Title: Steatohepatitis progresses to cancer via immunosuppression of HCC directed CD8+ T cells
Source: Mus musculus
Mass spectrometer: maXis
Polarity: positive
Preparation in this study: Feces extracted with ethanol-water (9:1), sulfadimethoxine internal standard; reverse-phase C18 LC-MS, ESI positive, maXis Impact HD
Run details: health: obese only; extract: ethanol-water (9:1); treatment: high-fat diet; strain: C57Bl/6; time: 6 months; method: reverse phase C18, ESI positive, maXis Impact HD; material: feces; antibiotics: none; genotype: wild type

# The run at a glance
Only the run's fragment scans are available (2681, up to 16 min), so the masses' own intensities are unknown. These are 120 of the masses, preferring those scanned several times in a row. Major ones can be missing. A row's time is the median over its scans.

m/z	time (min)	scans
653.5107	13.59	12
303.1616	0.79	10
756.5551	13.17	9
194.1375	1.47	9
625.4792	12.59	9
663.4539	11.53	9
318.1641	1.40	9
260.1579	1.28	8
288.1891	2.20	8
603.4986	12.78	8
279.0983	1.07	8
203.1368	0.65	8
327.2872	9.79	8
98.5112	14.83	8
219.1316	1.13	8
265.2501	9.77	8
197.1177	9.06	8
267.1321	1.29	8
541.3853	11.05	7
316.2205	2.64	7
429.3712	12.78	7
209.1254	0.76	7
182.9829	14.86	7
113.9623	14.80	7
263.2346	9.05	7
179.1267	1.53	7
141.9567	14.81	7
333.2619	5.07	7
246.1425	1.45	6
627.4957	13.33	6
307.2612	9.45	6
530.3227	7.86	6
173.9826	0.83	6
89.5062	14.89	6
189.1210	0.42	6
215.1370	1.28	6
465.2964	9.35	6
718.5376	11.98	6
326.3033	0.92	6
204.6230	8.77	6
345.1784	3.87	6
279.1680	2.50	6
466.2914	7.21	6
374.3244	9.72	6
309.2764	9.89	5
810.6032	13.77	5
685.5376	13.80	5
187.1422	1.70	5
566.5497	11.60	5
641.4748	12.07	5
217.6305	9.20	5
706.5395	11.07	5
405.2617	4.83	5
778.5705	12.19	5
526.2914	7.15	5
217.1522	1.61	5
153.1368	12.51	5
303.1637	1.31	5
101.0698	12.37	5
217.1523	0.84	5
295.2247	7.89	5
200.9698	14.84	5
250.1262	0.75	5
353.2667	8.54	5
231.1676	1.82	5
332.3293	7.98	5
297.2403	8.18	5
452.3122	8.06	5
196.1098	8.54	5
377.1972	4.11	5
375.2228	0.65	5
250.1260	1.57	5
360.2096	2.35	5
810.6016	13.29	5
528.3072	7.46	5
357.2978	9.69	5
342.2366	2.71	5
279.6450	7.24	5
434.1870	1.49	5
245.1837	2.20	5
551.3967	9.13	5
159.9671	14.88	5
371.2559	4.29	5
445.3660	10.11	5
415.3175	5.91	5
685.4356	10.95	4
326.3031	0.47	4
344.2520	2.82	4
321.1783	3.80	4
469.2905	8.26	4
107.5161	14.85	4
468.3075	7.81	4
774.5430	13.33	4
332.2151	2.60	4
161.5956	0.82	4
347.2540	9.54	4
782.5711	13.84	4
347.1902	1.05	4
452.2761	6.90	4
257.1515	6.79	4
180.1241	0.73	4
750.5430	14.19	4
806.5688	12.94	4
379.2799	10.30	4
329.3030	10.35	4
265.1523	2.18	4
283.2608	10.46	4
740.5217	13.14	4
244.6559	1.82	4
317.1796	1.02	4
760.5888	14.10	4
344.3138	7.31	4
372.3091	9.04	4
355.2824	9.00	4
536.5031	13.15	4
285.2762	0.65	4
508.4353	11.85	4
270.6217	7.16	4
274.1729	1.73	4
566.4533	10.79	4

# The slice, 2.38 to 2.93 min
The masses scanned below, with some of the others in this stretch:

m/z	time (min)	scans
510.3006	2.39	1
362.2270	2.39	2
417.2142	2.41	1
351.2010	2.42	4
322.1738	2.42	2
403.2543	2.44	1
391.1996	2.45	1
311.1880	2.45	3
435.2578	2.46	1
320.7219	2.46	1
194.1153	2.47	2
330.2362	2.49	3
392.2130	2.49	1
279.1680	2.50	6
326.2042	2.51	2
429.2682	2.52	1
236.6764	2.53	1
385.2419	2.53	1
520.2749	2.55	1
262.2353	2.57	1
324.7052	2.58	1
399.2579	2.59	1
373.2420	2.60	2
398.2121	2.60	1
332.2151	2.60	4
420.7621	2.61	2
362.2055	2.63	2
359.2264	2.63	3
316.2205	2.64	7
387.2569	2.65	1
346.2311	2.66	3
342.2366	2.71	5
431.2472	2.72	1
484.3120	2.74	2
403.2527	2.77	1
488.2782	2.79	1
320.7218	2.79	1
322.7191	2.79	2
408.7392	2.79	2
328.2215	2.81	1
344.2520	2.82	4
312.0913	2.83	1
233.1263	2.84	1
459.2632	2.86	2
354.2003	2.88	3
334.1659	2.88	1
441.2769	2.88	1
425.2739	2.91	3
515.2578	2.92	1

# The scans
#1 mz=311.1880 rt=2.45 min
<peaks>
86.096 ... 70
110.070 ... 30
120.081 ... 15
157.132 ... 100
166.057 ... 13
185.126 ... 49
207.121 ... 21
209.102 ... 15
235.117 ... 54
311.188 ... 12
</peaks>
Small ions: 86.096 C5H12N+. Commonly read as 86.096 (leucine or isoleucine immonium), though other structures fit.

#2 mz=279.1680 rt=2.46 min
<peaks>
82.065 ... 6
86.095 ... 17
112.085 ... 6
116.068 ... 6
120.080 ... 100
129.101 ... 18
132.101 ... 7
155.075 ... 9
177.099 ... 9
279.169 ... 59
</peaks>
Ion C15H23N2O3+, likely [M+H]+ of C15H22N2O3; structure open. (p = 0.85).
Fragment ions:
82.065: C5H8N+ loss of C10H15NO3
86.095: C5H12N+ loss of C10H11NO3
116.068: C5H10NO2+ loss of C10H13NO
120.080: C8H10N+ loss of C7H13NO3
129.101: C6H13N2O+ loss of C9H10O2
132.101: C6H14NO2+ loss of C9H9NO
279.169: C15H23N2O3+ precursor

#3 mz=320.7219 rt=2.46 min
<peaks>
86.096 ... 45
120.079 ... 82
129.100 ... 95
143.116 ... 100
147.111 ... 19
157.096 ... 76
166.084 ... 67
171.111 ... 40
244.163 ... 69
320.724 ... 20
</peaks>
Small ions: 86.096 C5H12N+. Commonly read as 86.096 (leucine or isoleucine immonium), though other structures fit.

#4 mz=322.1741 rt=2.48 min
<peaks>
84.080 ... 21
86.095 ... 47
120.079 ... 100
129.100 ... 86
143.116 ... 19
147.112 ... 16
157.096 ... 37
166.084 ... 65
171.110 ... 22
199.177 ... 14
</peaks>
Small ions: 86.095 C5H12N+, 84.080 C5H10N+. Commonly read as 86.095 (leucine or isoleucine immonium), 84.080 (lysine or pipecolate immonium), though other structures fit. Formula candidates: C16H24N3O4+ 0.35.

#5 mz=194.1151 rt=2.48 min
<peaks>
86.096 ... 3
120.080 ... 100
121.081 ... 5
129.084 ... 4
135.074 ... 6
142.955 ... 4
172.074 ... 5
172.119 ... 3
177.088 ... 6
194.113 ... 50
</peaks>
Small ions: 120.080 C8H10N+. Commonly read as 120.080 (phenylalanine immonium), though other structures fit. Formula candidates: C11H16NO2+ 0.45.

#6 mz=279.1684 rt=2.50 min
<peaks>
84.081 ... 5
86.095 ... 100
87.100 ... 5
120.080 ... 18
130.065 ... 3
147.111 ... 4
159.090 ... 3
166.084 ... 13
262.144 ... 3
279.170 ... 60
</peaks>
Tentatively H-Leu-Phe-OH, CC(C)CC(N)C(=O)NC(Cc1ccccc1)C(=O)O or a related isomer (C15H22N2O3, [M+H]+). (p = 0.50). Class: Carboxylic acids and derivatives.
Fragment ions:
84.081: C5H10N+ loss of C10H13NO3
86.095: C5H12N+ loss of C10H11NO3
120.080: C8H10N+ loss of C7H13NO3
147.111: C6H15N2O2+ loss of C9H8O
166.084: C9H12NO2+ loss of C6H11NO

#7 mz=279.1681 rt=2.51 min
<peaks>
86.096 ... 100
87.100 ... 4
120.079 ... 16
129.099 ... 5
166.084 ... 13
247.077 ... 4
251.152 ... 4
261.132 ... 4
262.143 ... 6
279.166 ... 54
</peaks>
Tentatively H-Ile-Phe, CCC(C)C(N)C(=O)NC(Cc1ccccc1)C(=O)O or a related isomer (C15H22N2O3, [M+H]+). (p = 0.70). Class: Carboxylic acids and derivatives.
Candidates for C15H22N2O3 [M+H]+, with the chance of each:
H-Ile-Phe, CCC(C)C(N)C(=O)NC(Cc1ccccc1)C(=O)O (0.33)
H-Leu-Phe-OH, CC(C)CC(N)C(=O)NC(Cc1ccccc1)C(=O)O (0.22)
not listed (0.45)
Fragment ions:
86.096: C5H12N+ loss of C10H11NO3
120.079: C8H10N+ loss of C7H13NO3
166.084: C9H12NO2+ loss of C6H11NO
262.143: C15H20NO3+ loss of NH3
279.166: C15H23N2O3+ precursor

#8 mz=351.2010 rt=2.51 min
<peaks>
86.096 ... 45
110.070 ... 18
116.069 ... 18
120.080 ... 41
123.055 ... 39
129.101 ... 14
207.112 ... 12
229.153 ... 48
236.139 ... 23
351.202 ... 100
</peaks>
Ion C17H27N4O4+, likely [M+H]+ of C17H26N4O4; structure open. This scan alone may not settle the call. (p = 0.84).
Fragment ions:
86.096: C5H12N+
110.070: C5H8N3+
116.069: C5H10NO2+
120.080: C8H10N+
123.055: C6H7N2O+
129.101: C6H13N2O+
207.112: C11H15N2O2+ loss of C6H12N2O2
229.153: C11H21N2O3+ loss of C6H6N2O
351.202: C17H27N4O4+ precursor

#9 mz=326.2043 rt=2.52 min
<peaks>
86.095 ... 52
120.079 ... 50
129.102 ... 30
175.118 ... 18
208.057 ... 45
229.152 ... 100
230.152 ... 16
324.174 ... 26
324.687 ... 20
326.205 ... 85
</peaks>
Ion C16H28N3O4+, likely [M+H]+ of C16H27N3O4; structure open. This scan alone may not settle the call. (p = 0.77).
Fragment ions:
86.095: C5H12N+
120.079: C8H10N+
129.102: C6H13N2O+ loss of C10H15NO3
229.152: C11H21N2O3+ loss of C5H7NO
230.152: C15H20NO+
326.205: C16H28N3O4+ precursor

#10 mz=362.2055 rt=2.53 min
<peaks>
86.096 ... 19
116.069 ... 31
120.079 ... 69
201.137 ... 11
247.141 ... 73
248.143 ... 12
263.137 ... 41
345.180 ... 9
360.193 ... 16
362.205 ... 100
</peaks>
Tentatively Val-Phe-Pro, CC(C)C(N)C(=O)NC(Cc1ccccc1)C(=O)N1CCCC1C(=O)O or a related isomer (C19H27N3O4, [M+H]+). (p = 0.52). Class: Carboxylic acids and derivatives.
Fragment ions:
86.096: C5H12N+
116.069: C5H10NO2+
120.079: C8H10N+
201.137: C13H17N2+ loss of C6H11NO4
247.141: C14H19N2O2+ loss of C5H9NO2
263.137: C14H19N2O3+ loss of C5H9NO
345.180: C19H25N2O4+ loss of NH3
362.205: C19H28N3O4+ precursor

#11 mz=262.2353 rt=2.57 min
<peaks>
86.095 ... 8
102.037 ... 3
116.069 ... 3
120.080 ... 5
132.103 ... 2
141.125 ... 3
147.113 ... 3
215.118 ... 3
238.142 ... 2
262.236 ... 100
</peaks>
Small ions: 86.095 C5H12N+. Commonly read as 86.095 (leucine or isoleucine immonium), though other structures fit.

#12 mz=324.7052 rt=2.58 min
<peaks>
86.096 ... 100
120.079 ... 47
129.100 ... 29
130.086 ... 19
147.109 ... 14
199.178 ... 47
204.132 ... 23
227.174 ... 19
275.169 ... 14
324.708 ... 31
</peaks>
Small ions: 86.096 C5H12N+. Commonly read as 86.096 (leucine or isoleucine immonium), though other structures fit.

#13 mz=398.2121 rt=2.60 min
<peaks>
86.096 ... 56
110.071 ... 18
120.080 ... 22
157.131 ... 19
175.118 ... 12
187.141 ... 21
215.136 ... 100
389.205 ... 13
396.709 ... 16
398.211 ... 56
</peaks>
Small ions: 120.080 C8H10N+, 86.096 C5H12N+. Commonly read as 120.080 (phenylalanine immonium), 86.096 (leucine or isoleucine immonium), though other structures fit.

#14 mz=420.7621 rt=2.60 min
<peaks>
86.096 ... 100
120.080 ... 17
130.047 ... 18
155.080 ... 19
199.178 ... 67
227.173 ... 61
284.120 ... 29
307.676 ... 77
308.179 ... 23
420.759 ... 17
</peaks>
Small ions: 86.096 C5H12N+. Commonly read as 86.096 (leucine or isoleucine immonium), though other structures fit.

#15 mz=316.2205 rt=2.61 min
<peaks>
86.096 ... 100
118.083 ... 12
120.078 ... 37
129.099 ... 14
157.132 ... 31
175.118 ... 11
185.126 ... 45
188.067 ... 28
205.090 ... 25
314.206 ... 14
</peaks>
Ion C15H30N3O4+, likely [M+H]+ of C15H29N3O4; structure open. This scan alone may not settle the call. (p = 0.89).
Fragment ions:
86.096: C5H12N+
157.132: C8H17N2O+ loss of C7H13NO3
185.126: C9H17N2O2+ loss of C6H13NO2

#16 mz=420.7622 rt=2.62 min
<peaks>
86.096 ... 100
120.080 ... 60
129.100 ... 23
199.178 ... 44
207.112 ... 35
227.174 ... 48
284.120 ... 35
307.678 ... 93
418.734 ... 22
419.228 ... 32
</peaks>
Small ions: 86.096 C5H12N+. Commonly read as 86.096 (leucine or isoleucine immonium), though other structures fit.

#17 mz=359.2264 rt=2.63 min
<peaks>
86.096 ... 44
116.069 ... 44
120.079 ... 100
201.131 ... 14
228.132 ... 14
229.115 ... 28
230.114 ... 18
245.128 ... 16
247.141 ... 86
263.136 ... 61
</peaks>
Ion formula probably C16H31N4O5+. (p = 0.59).
Fragment ions:
86.096: C5H12N+
116.069: C5H10NO2+
120.079: C8H10N+
201.131: C8H17N4O2+ loss of C8H14O3
228.132: C10H18N3O3+ loss of C6H13NO2
229.115: C10H17N2O4+ loss of C6H14N2O
230.114: C14H16NO2+
245.128: C14H17N2O2+
247.141: C14H19N2O2+
263.136: C14H19N2O3+

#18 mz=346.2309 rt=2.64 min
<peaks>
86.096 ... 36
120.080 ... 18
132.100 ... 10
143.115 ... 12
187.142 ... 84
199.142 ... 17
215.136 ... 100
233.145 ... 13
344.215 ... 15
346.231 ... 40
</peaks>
Ion formula probably C16H32N3O5+. (p = 0.79).
Candidates for C16H31N3O5 [M+H]+, with the chance of each:
Thr-Ile-Leu, CCC(C)C(NC(=O)C(N)C(C)O)C(=O)NC(CC(C)C)C(=O)O (0.04)
Thr-Leu-Leu, CC(C)CC(NC(=O)C(CC(C)C)NC(=O)C(N)C(C)O)C(=O)O (0.04)
Thr-Leu-Ile, CCC(C)C(NC(=O)C(CC(C)C)NC(=O)C(N)C(C)O)C(=O)O (0.03)
not listed (0.89)
Fragment ions:
86.096: C5H12N+
120.080: C8H10N+
132.100: C6H14NO2+
187.142: C9H19N2O2+ loss of C7H13NO3
199.142: C10H19N2O2+ loss of C6H13NO3
215.136: C10H19N2O3+ loss of C6H13NO2
233.145: C10H21N2O4+ loss of C6H11NO
346.231: C16H32N3O5+ precursor

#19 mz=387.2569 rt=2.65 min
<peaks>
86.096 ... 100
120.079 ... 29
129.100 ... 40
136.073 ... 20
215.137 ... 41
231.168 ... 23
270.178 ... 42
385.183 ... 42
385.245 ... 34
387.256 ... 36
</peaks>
Ion C18H35N4O5+, likely [M+H]+ of C18H34N4O5; structure open. (p = 0.90).
Fragment ions:
86.096: C5H12N+
120.079: C8H10N+
129.100: C6H13N2O+
215.137: C10H19N2O3+ loss of C8H16N2O2
231.168: C11H23N2O3+ loss of C7H12N2O2
270.178: C13H24N3O3+ loss of C5H11NO2
387.256: C18H35N4O5+ precursor

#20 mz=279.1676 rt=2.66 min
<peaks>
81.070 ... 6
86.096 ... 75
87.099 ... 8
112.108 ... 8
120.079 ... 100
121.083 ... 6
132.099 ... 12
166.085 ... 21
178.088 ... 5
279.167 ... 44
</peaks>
[M+H]+ of C15H22N2O3; probably H-Leu-Phe-OH, CC(C)CC(N)C(=O)NC(Cc1ccccc1)C(=O)O or a near isomer. (p = 0.70). Class: Carboxylic acids and derivatives.
Candidates for C15H22N2O3 [M+H]+, with the chance of each:
H-Leu-Phe-OH, CC(C)CC(N)C(=O)NC(Cc1ccccc1)C(=O)O (0.50)
H-Ile-Phe, CCC(C)C(N)C(=O)NC(Cc1ccccc1)C(=O)O (0.06)
not listed (0.44)
Fragment ions:
81.070: C6H9+ loss of C9H14N2O3
86.096: C5H12N+ loss of C10H11NO3
120.079: C8H10N+ loss of C7H13NO3
166.085: C9H12NO2+ loss of C6H11NO
279.167: C15H23N2O3+ precursor

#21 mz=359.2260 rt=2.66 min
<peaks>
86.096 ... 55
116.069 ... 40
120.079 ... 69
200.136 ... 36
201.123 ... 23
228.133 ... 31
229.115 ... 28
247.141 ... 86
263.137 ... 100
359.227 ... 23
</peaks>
Ion formula probably C16H31N4O5+. (p = 0.59).
Fragment ions:
86.096: C5H12N+
116.069: C5H10NO2+
120.079: C8H10N+
200.136: C9H18N3O2+ loss of C7H13NO3
201.123: C9H17N2O3+ loss of C7H14N2O2
229.115: C10H17N2O4+ loss of C6H14N2O
247.141: C14H19N2O2+
263.137: C14H19N2O3+
359.227: C16H31N4O5+ precursor

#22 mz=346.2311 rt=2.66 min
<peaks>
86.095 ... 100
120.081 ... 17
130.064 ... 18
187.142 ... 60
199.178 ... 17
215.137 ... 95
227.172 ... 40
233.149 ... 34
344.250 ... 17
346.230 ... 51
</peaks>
Tentatively Ile-Thr-Leu, CCC(C)C(N)C(=O)NC(C(=O)NC(CC(C)C)C(=O)O)C(C)O or a related isomer (C16H31N3O5, [M+H]+). (p = 0.50).
Fragment ions:
86.095: C5H12N+
120.081: C8H10N+
130.064: C9H8N+
187.142: C9H19N2O2+ loss of C7H13NO3
199.178: C11H23N2O+ loss of C5H9NO4
215.137: C10H19N2O3+ loss of C6H13NO2
227.172: C12H23N2O2+ loss of C4H9NO3
346.230: C16H32N3O5+ precursor

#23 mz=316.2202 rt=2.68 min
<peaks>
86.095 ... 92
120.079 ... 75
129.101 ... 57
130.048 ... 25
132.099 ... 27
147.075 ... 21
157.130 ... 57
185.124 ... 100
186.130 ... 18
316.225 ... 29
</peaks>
Ion C15H30N3O4+, likely [M+H]+ of C15H29N3O4; structure open. (p = 0.94).
Fragment ions:
86.095: C5H12N+
120.079: C8H10N+
129.101: C6H13N2O+ loss of C9H17NO3
130.048: C5H8NO3+ loss of C10H22N2O
132.099: C6H14NO2+ loss of C9H16N2O2
147.075: C5H11N2O3+ loss of C10H19NO

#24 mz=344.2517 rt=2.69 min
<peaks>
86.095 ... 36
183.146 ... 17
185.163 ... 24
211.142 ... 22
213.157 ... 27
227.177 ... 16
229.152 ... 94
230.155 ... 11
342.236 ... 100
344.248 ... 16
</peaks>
Ion C17H34N3O4+, likely [M+H]+ of C17H33N3O4; structure open. (p = 0.98).
Fragment ions:
86.095: C5H12N+
183.146: C10H19N2O+ loss of C7H15NO3
185.163: C10H21N2O+ loss of C7H13NO3
211.142: C11H19N2O2+ loss of C6H15NO2
213.157: C11H21N2O2+ loss of C6H13NO2
229.152: C11H21N2O3+ loss of C6H13NO
344.248: C17H34N3O4+ precursor

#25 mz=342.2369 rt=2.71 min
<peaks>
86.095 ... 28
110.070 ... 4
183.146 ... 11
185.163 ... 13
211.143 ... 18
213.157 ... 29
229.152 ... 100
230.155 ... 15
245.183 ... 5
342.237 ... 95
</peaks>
Tentatively diprotin A, CCC(C)C(N)C(=O)N1CCCC1C(=O)NC(C(=O)O)C(C)CC or a related isomer (C17H31N3O4, [M+H]+). (p = 0.61). Class: Carboxylic acids and derivatives.
Candidates for C17H31N3O4 [M+H]+, with the chance of each:
diprotin A, CCC(C)C(N)C(=O)N1CCCC1C(=O)NC(C(=O)O)C(C)CC (0.16)
not listed (0.84)
Fragment ions:
86.095: C5H12N+
183.146: C10H19N2O+ loss of C7H13NO3
185.163: C10H21N2O+ loss of C7H11NO3
211.143: C11H19N2O2+ loss of C6H13NO2
213.157: C11H21N2O2+ loss of C6H11NO2
229.152: C11H21N2O3+ loss of C6H11NO
245.183: C12H25N2O3+ loss of C5H7NO
342.237: C17H32N3O4+ precursor

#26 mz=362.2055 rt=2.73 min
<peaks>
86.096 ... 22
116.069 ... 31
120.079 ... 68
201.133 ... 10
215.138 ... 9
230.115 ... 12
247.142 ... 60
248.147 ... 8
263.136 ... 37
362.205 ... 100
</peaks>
Tentatively Val-Phe-Pro, CC(C)C(N)C(=O)NC(Cc1ccccc1)C(=O)N1CCCC1C(=O)O or a related isomer (C19H27N3O4, [M+H]+). (p = 0.51). Class: Carboxylic acids and derivatives.
Fragment ions:
86.096: C5H12N+
116.069: C5H10NO2+
120.079: C8H10N+
215.138: C10H19N2O3+ loss of C9H9NO
230.115: C14H16NO2+ loss of C5H12N2O2
247.142: C14H19N2O2+ loss of C5H9NO2
263.136: C14H19N2O3+ loss of C5H9NO
362.205: C19H28N3O4+ precursor

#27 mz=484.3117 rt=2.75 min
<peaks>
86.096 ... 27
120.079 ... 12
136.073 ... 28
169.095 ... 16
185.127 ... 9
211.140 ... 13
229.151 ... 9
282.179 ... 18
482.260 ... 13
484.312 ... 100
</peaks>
Ion C23H42N5O6+, likely [M+H]+ of C23H41N5O6; structure open. (p = 0.87). Class: Polypeptides. This scan alone may not settle the call.
Fragment ions:
86.096: C5H12N+
120.079: C8H10N+
169.095: C8H13N2O2+
185.127: C9H17N2O2+
229.151: C11H21N2O3+
282.179: C14H24N3O3+
484.312: C23H42N5O6+ precursor

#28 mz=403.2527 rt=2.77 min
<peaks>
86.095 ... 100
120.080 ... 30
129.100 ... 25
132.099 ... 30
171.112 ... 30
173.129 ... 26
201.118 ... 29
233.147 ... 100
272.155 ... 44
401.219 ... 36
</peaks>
Ion C18H35N4O6+, likely [M+H]+ of C18H34N4O6; structure open. This scan alone may not settle the call. (p = 0.89).
Fragment ions:
86.095: C5H12N+
120.080: C8H10N+
129.100: C6H13N2O+
171.112: C8H15N2O2+
233.147: C10H21N2O4+ loss of C8H14N2O2

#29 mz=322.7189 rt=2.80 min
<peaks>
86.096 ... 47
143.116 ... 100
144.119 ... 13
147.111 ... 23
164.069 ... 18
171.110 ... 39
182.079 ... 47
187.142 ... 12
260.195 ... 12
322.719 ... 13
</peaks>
Small ions: 86.096 C5H12N+. Commonly read as 86.096 (leucine or isoleucine immonium), though other structures fit.

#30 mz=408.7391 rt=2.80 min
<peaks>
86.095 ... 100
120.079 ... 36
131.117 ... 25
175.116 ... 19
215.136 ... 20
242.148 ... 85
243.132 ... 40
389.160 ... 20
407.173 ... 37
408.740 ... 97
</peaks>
Small ions: 86.095 C5H12N+. Commonly read as 86.095 (leucine or isoleucine immonium), though other structures fit.

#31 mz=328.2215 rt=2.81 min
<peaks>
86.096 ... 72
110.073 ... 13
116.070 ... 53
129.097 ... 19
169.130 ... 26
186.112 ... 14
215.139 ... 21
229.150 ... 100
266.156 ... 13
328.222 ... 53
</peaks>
Ion formula probably C16H30N3O4+. (p = 0.80).
Candidates for C16H29N3O4 [M+H]+, with the chance of each:
Leu-Val-Pro, CC(C)CC(N)C(=O)NC(C(=O)N1CCCC1C(=O)O)C(C)C (0.11)
Val-Leu-Pro, CC(C)CC(NC(=O)C(N)C(C)C)C(=O)N1CCCC1C(=O)O (0.10)
Val-Ile-Pro, CCC(C)C(NC(=O)C(N)C(C)C)C(=O)N1CCCC1C(=O)O (0.09)
Ile-Val-Pro, CCC(C)C(N)C(=O)NC(C(=O)N1CCCC1C(=O)O)C(C)C (0.05)
Diprotin B, CC(C)CC(NC(=O)C1CCCN1C(=O)C(N)C(C)C)C(=O)O (0.04)
not listed (0.61)
Fragment ions:
86.096: C5H12N+
116.070: C5H10NO2+
169.130: C9H17N2O+ loss of C7H13NO3
186.112: C9H16NO3+ loss of C7H14N2O
229.150: C11H21N2O3+ loss of C5H9NO
328.222: C16H30N3O4+ precursor

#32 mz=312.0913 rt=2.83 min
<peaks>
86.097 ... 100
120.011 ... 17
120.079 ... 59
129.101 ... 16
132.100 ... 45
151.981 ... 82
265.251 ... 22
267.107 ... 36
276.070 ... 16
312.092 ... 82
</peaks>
Losses from the precursor: 2 H2O to 276.070. Small ions: 86.097 C5H12N+. Commonly read as 86.097 (leucine or isoleucine immonium), though other structures fit.

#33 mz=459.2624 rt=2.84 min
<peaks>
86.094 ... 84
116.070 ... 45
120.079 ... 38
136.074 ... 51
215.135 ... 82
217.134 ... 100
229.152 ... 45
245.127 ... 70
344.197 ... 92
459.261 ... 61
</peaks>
Ion C21H39N4O5S+, likely [M+H]+ of C21H38N4O5S; structure open. (p = 0.95).
Fragment ions:
86.094: C5H12N+
116.070: C5H10NO2+
120.079: C8H10N+
136.074: C8H10NO+
215.135: C10H19N2O3+
229.152: C11H21N2O3+
459.261: C21H39N4O5S+ precursor

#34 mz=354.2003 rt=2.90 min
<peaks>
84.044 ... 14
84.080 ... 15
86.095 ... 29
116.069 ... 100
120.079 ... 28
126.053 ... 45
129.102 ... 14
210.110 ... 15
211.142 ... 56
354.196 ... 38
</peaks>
Ion formula probably C17H28N3O5+. This scan alone may not settle the call. (p = 0.76).
Fragment ions:
84.044: C4H6NO+
84.080: C5H10N+
86.095: C5H12N+
116.069: C5H10NO2+
120.079: C8H10N+
126.053: C6H8NO2+
129.102: C6H13N2O+
210.110: C11H16NO3+ loss of C6H12N2O2
211.142: C11H19N2O2+ loss of C6H9NO3
354.196: C17H28N3O5+ precursor

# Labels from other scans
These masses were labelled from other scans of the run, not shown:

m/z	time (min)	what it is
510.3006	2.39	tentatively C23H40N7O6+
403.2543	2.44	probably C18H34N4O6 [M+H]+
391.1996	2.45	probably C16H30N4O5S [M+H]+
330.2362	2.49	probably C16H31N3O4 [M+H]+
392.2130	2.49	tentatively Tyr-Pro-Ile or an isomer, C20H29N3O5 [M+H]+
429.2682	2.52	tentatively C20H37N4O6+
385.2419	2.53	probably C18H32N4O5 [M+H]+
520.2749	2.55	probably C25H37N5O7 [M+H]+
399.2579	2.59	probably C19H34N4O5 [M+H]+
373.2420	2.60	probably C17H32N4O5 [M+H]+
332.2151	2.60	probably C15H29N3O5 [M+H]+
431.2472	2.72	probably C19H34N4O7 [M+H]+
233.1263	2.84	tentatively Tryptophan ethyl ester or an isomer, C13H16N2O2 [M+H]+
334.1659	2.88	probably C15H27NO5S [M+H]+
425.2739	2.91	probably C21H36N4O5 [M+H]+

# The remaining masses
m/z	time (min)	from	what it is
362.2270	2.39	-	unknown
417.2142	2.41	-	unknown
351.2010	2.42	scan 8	probably C17H26N4O4 [M+H]+
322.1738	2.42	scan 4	unknown
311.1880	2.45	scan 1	unknown
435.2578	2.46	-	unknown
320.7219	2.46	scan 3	unknown
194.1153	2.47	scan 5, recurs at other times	unknown (perhaps background, or a peak's tail)
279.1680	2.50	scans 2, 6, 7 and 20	likely H-Leu-Phe-OH or an isomer, C15H22N2O3 [M+H]+
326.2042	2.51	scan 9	probably C16H27N3O4 [M+H]+
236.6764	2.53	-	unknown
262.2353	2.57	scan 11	unknown
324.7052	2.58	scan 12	unknown
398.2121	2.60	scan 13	unknown
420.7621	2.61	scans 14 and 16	unknown
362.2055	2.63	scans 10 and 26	tentatively Val-Phe-Pro or an isomer, C19H27N3O4 [M+H]+
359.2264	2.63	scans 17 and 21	tentatively C16H31N4O5+
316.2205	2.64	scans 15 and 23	probably C15H29N3O4 [M+H]+
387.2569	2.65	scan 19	probably C18H34N4O5 [M+H]+
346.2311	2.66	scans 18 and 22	tentatively Ile-Thr-Leu or an isomer, C16H31N3O5 [M+H]+
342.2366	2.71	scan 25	tentatively diprotin A or an isomer, C17H31N3O4 [M+H]+
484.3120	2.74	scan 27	probably C23H41N5O6 [M+H]+
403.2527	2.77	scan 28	probably C18H34N4O6 [M+H]+
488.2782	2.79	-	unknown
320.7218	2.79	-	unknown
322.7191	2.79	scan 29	unknown
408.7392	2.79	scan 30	unknown
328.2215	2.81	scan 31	tentatively C16H30N3O4+
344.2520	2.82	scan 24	probably C17H33N3O4 [M+H]+
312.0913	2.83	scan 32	unknown
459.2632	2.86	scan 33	probably C21H38N4O5S [M+H]+
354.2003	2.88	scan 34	tentatively C17H28N3O5+
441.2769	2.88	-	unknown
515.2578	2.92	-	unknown